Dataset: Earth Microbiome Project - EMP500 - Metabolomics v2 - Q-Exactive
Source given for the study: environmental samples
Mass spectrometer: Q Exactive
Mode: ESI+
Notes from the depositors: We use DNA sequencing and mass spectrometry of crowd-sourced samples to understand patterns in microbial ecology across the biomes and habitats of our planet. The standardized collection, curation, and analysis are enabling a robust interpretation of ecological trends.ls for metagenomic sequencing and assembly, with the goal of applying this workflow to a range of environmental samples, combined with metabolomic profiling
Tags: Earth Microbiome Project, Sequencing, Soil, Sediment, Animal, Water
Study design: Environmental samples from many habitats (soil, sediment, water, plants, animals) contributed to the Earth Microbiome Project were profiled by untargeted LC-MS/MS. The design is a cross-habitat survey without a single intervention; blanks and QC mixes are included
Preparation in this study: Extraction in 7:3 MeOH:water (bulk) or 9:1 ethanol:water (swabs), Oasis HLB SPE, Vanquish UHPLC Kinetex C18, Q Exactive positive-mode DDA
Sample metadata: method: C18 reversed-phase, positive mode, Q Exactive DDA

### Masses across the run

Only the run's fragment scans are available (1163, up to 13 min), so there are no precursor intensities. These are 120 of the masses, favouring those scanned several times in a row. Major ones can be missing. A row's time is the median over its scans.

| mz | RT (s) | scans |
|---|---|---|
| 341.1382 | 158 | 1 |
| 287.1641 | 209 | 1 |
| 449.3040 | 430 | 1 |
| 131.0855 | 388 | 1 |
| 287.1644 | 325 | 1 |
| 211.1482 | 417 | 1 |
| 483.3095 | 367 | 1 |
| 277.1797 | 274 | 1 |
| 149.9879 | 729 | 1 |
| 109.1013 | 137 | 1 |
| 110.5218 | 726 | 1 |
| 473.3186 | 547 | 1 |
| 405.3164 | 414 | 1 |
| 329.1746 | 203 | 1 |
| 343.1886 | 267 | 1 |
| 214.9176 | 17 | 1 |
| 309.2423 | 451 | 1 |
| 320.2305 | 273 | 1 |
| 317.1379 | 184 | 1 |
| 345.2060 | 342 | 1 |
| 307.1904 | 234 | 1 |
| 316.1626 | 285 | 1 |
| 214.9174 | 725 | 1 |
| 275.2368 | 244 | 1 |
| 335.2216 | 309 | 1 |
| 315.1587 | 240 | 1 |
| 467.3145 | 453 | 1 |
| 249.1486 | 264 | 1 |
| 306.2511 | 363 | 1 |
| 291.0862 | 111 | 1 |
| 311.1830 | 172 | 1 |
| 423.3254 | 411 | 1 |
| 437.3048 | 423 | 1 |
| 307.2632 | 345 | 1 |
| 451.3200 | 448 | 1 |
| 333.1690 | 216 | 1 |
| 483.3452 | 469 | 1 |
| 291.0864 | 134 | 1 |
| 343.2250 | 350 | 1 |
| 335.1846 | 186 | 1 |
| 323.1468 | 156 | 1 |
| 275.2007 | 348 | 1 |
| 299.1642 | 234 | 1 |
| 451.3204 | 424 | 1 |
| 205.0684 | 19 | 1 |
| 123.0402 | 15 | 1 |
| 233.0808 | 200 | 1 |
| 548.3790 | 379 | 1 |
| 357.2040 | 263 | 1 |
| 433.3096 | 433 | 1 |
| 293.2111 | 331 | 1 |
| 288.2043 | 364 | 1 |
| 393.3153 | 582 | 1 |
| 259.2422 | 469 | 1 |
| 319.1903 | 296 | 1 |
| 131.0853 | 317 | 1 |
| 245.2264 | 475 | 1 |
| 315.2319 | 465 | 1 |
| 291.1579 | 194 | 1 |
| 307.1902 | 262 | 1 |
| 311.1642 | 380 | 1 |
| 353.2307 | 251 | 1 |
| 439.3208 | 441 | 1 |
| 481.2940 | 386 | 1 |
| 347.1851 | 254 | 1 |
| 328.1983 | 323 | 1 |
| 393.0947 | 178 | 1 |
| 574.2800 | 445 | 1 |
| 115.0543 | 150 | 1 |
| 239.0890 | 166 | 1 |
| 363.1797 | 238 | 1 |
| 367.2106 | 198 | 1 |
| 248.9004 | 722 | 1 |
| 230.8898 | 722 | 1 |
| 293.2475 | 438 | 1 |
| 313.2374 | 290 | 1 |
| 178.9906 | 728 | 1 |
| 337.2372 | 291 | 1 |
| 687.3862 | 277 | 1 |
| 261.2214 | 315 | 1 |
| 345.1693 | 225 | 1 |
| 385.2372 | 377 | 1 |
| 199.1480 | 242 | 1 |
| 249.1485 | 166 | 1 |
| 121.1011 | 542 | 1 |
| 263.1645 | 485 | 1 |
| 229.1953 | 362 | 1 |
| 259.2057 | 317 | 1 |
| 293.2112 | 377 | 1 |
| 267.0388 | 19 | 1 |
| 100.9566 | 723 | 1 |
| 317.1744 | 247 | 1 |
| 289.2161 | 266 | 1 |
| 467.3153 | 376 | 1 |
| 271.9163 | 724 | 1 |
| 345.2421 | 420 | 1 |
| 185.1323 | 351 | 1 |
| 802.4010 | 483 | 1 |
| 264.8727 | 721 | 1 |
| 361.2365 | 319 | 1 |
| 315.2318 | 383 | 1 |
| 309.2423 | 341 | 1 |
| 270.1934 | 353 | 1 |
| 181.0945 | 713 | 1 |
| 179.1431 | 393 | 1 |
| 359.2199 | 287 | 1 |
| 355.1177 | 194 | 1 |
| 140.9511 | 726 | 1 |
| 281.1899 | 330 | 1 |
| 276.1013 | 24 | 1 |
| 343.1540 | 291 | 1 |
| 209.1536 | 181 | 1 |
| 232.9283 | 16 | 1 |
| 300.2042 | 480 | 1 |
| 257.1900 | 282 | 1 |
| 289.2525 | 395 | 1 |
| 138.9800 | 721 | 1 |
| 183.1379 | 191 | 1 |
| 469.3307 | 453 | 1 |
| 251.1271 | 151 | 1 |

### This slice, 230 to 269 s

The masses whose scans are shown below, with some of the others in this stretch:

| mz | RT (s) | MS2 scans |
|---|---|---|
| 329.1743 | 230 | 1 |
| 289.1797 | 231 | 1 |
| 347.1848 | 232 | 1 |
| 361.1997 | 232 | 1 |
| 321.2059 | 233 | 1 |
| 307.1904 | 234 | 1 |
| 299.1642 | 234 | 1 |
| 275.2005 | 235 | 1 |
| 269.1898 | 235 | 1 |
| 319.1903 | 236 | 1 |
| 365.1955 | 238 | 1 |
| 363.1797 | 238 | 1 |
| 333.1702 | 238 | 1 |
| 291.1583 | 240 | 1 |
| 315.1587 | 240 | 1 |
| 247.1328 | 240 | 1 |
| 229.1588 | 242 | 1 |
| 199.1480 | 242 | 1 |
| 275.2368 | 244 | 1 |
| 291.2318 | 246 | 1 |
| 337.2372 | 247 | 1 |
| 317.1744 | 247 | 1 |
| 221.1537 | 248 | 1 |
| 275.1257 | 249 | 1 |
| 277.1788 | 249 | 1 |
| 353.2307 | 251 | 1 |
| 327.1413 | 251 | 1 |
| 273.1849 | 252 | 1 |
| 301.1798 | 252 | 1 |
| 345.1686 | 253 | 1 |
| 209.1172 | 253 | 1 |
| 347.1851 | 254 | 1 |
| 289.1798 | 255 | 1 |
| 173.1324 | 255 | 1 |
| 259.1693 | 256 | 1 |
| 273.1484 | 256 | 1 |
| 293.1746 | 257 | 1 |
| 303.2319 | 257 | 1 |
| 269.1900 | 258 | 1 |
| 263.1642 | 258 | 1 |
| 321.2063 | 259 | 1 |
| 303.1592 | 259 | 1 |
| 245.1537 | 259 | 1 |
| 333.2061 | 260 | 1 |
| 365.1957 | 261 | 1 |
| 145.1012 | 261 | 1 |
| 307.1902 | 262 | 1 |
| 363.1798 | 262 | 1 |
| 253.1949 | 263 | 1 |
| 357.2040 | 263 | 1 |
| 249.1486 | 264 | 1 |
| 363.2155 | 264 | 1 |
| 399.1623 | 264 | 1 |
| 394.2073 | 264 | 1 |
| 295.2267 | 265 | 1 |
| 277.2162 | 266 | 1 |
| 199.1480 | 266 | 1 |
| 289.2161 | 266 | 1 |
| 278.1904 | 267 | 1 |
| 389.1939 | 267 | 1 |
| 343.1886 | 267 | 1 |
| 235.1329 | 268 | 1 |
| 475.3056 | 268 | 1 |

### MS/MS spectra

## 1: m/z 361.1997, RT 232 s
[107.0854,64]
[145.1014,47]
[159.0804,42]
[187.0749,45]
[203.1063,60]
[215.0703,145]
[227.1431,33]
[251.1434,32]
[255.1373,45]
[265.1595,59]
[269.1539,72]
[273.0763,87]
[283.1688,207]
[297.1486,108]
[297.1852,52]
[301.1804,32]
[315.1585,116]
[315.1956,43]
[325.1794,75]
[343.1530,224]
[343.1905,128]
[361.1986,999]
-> Precursor loses 2 H2O to 325.1794, C2H6O to 315.1585. Small ions: 107.0854 C8H11+. Formula: undetermined. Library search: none.

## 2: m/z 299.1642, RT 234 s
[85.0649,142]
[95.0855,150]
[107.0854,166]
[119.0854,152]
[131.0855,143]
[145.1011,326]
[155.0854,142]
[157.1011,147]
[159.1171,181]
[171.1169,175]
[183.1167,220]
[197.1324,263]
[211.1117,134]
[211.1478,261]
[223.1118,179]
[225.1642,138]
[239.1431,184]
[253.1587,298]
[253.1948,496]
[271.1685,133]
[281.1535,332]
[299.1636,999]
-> Precursor loses H2O to 281.1535, CH2O2 to 253.1587, C2H4O2 to 239.1431, C2H2O3 to 225.1642. Ion formula C19H23O3+; adduct and structure open.

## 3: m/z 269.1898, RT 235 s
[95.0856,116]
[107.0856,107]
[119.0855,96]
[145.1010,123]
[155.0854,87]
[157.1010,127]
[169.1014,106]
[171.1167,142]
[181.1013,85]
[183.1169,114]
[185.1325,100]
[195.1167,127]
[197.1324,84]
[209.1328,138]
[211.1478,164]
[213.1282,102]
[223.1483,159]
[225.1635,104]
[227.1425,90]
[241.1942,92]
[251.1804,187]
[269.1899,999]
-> Precursor loses CO to 241.1942, C3H6 to 227.1425, C2H6O to 223.1483, C4H8 to 213.1282. Ion formula C19H25O+; adduct and structure open.

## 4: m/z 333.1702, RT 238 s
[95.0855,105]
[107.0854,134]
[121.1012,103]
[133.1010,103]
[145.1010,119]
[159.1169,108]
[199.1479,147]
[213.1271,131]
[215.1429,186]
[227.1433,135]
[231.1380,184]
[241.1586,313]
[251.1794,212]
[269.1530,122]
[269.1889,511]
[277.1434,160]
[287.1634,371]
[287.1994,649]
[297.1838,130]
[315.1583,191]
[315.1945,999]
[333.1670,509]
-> Precursor loses CH2O2 + H2O to 269.1530. Ion formula probably C19H25O5+.

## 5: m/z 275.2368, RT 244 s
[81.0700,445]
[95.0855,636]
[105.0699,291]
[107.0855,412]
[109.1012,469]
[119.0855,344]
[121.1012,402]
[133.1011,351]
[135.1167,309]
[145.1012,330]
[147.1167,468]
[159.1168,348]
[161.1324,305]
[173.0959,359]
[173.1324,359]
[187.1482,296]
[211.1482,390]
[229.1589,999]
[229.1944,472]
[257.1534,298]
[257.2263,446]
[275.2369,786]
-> Precursor loses H2O to 257.2263, C2H6O to 229.1944. Ion formula C19H31O+; adduct and structure open.

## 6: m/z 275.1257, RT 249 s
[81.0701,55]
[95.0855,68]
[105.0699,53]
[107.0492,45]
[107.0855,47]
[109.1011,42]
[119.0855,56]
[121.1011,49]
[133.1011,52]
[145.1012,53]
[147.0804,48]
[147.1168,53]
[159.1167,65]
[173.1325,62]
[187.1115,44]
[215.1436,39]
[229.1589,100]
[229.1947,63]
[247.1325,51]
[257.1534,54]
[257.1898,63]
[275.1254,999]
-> C14H20NaO4+; most likely C14H20O4 as [M+Na]+. No structure assigned.

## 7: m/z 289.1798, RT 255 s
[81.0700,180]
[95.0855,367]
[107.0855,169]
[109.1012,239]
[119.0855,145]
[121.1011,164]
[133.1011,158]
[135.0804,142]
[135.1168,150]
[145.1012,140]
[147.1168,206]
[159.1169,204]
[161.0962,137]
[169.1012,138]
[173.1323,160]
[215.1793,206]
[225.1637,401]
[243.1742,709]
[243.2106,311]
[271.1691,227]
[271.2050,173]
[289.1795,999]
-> Ion formula C18H25O3+; adduct and structure open.

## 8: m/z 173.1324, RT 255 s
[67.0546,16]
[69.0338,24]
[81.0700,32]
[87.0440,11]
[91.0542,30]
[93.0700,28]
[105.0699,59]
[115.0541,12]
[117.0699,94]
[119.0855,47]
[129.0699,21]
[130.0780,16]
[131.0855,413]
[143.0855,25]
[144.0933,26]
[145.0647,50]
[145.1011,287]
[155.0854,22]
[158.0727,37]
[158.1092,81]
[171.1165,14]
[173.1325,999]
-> Ion formula C13H17+; adduct and structure open.

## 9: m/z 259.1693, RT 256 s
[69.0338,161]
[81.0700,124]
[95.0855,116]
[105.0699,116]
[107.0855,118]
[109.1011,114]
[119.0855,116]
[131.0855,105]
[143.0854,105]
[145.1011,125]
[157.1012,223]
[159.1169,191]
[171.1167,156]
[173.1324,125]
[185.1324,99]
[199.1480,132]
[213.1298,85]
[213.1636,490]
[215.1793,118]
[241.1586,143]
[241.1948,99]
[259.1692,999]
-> Ion formula C17H23O2+; adduct and structure open.

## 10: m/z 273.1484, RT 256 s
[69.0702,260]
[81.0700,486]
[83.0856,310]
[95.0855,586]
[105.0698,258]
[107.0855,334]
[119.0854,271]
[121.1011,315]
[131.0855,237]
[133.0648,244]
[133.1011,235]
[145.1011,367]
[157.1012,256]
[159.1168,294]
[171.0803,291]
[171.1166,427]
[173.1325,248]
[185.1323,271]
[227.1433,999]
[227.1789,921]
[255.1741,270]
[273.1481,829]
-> Ion formula C17H21O3+; adduct and structure open.

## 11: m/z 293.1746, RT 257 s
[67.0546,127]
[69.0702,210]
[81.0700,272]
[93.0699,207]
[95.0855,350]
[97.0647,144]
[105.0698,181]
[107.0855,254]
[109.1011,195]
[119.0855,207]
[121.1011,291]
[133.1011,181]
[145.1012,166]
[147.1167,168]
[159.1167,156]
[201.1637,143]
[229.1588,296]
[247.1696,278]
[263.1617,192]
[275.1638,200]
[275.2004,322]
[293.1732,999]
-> Ion formula C17H25O4+; adduct and structure open.

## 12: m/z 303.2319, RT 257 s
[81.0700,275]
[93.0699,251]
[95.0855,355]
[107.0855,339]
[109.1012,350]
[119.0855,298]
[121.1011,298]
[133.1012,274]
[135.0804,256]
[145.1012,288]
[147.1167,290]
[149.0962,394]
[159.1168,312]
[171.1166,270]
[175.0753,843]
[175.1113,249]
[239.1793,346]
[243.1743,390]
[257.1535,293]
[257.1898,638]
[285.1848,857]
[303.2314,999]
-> Precursor loses C2H6O to 257.1898. Ion formula C20H31O2+; adduct and structure open.

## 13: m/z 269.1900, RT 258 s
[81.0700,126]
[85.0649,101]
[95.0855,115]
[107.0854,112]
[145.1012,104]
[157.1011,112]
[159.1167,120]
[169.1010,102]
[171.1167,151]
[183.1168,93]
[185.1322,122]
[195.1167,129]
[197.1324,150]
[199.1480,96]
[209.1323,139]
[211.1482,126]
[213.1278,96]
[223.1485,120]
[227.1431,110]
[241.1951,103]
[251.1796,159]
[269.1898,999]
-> Ion formula C19H25O+; adduct and structure open.

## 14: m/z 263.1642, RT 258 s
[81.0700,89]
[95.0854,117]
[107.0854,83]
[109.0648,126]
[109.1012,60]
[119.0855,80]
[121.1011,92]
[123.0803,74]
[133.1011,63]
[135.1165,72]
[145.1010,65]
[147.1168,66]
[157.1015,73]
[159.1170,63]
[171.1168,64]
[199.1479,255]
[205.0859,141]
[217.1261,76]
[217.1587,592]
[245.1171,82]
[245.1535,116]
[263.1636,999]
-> Ion formula C16H23O3+; adduct and structure open.

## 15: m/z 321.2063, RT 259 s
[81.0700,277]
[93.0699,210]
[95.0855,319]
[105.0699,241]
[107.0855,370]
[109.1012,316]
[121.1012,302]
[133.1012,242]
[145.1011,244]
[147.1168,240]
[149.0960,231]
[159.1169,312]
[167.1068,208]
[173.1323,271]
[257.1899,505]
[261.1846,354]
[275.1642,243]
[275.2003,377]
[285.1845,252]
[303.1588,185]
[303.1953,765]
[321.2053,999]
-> Ion formula C19H29O4+; adduct and structure open.

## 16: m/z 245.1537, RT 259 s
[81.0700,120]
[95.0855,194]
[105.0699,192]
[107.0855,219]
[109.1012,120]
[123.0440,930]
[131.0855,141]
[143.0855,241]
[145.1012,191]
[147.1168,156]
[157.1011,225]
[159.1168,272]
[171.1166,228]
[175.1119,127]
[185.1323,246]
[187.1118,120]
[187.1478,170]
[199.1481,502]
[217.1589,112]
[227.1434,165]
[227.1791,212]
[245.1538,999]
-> Ion formula C16H21O2+; adduct and structure open.

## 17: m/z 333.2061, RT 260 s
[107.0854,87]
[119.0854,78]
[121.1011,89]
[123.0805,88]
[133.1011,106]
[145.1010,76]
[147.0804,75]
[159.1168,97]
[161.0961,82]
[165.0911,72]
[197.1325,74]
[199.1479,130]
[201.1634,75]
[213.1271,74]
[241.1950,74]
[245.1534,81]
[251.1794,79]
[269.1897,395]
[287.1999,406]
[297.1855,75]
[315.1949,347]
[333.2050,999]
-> C20H29O4+; most likely C20H28O4 as [M+H]+. No structure assigned.

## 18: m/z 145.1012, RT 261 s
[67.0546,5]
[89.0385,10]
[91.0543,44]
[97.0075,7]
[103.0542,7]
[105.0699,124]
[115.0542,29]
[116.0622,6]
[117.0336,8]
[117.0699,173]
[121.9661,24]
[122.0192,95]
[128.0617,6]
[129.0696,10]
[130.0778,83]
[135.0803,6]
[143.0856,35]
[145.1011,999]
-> Ion formula C11H13+; adduct and structure open.
Structure candidates for C11H14O [M+H-H2O]+, most likely first:
4-methyl-1,2,3,4-tetrahydronaphthalen-1-ol, CC1CCC(O)c2ccccc21: 0.04
1-methyl-3,4-dihydro-2H-naphthalen-1-ol, CC1(O)CCCc2ccccc21: 0.04
2,2-dimethyl-1,3-dihydroinden-1-ol, CC1(C)Cc2ccccc2C1O: 0.03
none of these: 0.89

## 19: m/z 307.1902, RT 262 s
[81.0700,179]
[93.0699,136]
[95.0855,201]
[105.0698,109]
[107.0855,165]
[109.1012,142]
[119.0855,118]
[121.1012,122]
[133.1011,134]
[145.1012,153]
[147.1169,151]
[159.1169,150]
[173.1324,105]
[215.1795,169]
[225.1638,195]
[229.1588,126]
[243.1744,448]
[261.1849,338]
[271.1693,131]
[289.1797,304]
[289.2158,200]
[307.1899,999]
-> Ion formula C18H27O4+; adduct and structure open.

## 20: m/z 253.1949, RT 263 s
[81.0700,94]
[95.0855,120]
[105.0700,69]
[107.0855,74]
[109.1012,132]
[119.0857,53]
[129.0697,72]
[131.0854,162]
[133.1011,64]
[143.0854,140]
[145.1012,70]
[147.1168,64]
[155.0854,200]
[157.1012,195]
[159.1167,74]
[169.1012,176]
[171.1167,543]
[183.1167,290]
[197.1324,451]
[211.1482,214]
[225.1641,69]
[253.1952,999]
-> Ion formula C19H25+; adduct and structure open.

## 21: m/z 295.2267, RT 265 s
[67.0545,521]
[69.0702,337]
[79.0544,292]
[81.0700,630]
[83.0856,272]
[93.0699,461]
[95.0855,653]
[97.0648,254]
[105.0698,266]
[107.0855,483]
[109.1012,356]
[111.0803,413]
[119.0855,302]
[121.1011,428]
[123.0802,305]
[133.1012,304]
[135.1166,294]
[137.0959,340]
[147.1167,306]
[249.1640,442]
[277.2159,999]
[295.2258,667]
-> Ion formula C18H31O3+; adduct and structure open.

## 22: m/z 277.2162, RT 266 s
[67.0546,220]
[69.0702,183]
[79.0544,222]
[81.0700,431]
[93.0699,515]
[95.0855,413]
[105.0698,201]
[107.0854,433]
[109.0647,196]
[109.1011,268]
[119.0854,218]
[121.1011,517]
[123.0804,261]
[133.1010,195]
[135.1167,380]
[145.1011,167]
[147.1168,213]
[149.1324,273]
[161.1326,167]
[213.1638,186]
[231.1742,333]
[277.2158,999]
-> Ion formula C18H29O2+; adduct and structure open.

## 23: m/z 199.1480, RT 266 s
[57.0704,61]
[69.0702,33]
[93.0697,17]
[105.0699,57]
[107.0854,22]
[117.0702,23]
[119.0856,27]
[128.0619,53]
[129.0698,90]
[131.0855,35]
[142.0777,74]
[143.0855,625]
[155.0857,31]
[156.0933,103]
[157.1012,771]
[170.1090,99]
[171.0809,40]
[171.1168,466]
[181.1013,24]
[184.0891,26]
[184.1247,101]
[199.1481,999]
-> Ion formula C15H19+; adduct and structure open.

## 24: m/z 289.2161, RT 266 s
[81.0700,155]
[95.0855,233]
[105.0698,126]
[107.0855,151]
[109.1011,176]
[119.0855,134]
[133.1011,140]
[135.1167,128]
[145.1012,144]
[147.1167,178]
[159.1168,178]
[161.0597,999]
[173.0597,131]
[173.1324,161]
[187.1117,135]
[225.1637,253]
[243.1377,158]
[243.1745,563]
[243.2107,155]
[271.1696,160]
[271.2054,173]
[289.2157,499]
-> Ion formula C19H29O2+; adduct and structure open.

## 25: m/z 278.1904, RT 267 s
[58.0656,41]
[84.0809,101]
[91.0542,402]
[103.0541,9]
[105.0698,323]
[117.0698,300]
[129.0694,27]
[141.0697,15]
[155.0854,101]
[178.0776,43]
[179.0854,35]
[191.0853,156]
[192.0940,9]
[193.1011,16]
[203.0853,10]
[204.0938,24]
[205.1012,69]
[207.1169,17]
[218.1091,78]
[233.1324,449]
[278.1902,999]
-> C20H23N, seen as [M+H]+. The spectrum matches Amitriptyline, CN(C)CCC=C1c2ccccc2CCc2ccccc21 (MSI level 2). Belongs to Benzenoids > Dibenzocycloheptenes.

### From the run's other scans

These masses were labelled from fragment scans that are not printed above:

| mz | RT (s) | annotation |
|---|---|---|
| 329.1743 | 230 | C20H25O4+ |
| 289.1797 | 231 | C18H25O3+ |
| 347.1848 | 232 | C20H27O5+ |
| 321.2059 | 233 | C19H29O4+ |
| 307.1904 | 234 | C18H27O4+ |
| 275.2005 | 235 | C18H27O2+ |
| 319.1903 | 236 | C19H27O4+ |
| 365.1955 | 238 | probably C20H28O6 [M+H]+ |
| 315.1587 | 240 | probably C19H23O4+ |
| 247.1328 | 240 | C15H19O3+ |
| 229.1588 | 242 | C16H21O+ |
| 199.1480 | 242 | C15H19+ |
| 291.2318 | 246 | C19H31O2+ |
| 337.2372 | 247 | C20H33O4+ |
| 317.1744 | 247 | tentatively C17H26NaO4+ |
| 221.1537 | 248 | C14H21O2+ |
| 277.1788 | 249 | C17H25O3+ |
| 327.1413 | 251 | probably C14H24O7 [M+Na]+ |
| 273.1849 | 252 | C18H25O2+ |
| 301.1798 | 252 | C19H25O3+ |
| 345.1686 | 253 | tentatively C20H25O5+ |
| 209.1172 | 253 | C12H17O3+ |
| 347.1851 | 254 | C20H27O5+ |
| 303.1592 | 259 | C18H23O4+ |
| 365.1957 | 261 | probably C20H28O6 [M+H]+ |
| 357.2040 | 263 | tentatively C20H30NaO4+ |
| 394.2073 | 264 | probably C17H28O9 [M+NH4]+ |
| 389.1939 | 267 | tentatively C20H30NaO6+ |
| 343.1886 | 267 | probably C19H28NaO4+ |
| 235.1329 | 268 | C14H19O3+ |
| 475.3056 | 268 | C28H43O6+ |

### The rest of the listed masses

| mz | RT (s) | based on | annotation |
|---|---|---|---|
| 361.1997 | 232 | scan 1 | unassigned |
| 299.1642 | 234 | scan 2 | C19H23O3+ |
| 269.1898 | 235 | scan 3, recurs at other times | C19H25O+ (perhaps background, or a peak's tail) |
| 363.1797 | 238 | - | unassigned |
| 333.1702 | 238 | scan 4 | tentatively C19H25O5+ |
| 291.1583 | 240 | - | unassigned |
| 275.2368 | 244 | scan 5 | C19H31O+ |
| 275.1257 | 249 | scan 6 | probably C14H20O4 [M+Na]+ |
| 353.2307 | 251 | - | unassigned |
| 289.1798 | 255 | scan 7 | C18H25O3+ |
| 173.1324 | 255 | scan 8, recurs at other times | C13H17+ (perhaps background, or a peak's tail) |
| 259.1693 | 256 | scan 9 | C17H23O2+ |
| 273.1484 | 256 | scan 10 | C17H21O3+ |
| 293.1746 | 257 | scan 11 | C17H25O4+ |
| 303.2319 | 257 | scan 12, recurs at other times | C20H31O2+ (perhaps background, or a peak's tail) |
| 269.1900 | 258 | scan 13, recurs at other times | C19H25O+ (perhaps background, or a peak's tail) |
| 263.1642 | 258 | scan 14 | C16H23O3+ |
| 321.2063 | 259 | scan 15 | C19H29O4+ |
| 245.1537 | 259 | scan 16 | C16H21O2+ |
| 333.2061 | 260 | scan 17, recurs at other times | probably C20H28O4 [M+H]+ (perhaps background, or a peak's tail) |
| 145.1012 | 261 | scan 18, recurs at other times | C11H13+ (perhaps background, or a peak's tail) |
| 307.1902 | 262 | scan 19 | C18H27O4+ |
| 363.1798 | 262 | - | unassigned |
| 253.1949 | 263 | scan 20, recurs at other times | C19H25+ (perhaps background, or a peak's tail) |
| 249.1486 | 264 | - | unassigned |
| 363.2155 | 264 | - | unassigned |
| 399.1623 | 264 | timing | probably [M+Na]+ of the molecule that gives 394.2073 (C17H28O9) |
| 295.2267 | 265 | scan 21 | C18H31O3+ |
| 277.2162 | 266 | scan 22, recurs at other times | C18H29O2+ (perhaps background, or a peak's tail) |
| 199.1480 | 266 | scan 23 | C15H19+ |
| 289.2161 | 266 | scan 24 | C19H29O2+ |
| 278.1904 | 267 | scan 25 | putatively Amitriptyline, C20H23N [M+H]+ |

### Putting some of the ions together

- At 264 s, 2 masses probably come from one molecule, C17H28O9: 394.2073 [M+NH4]+ and 399.1623 [M+Na]+.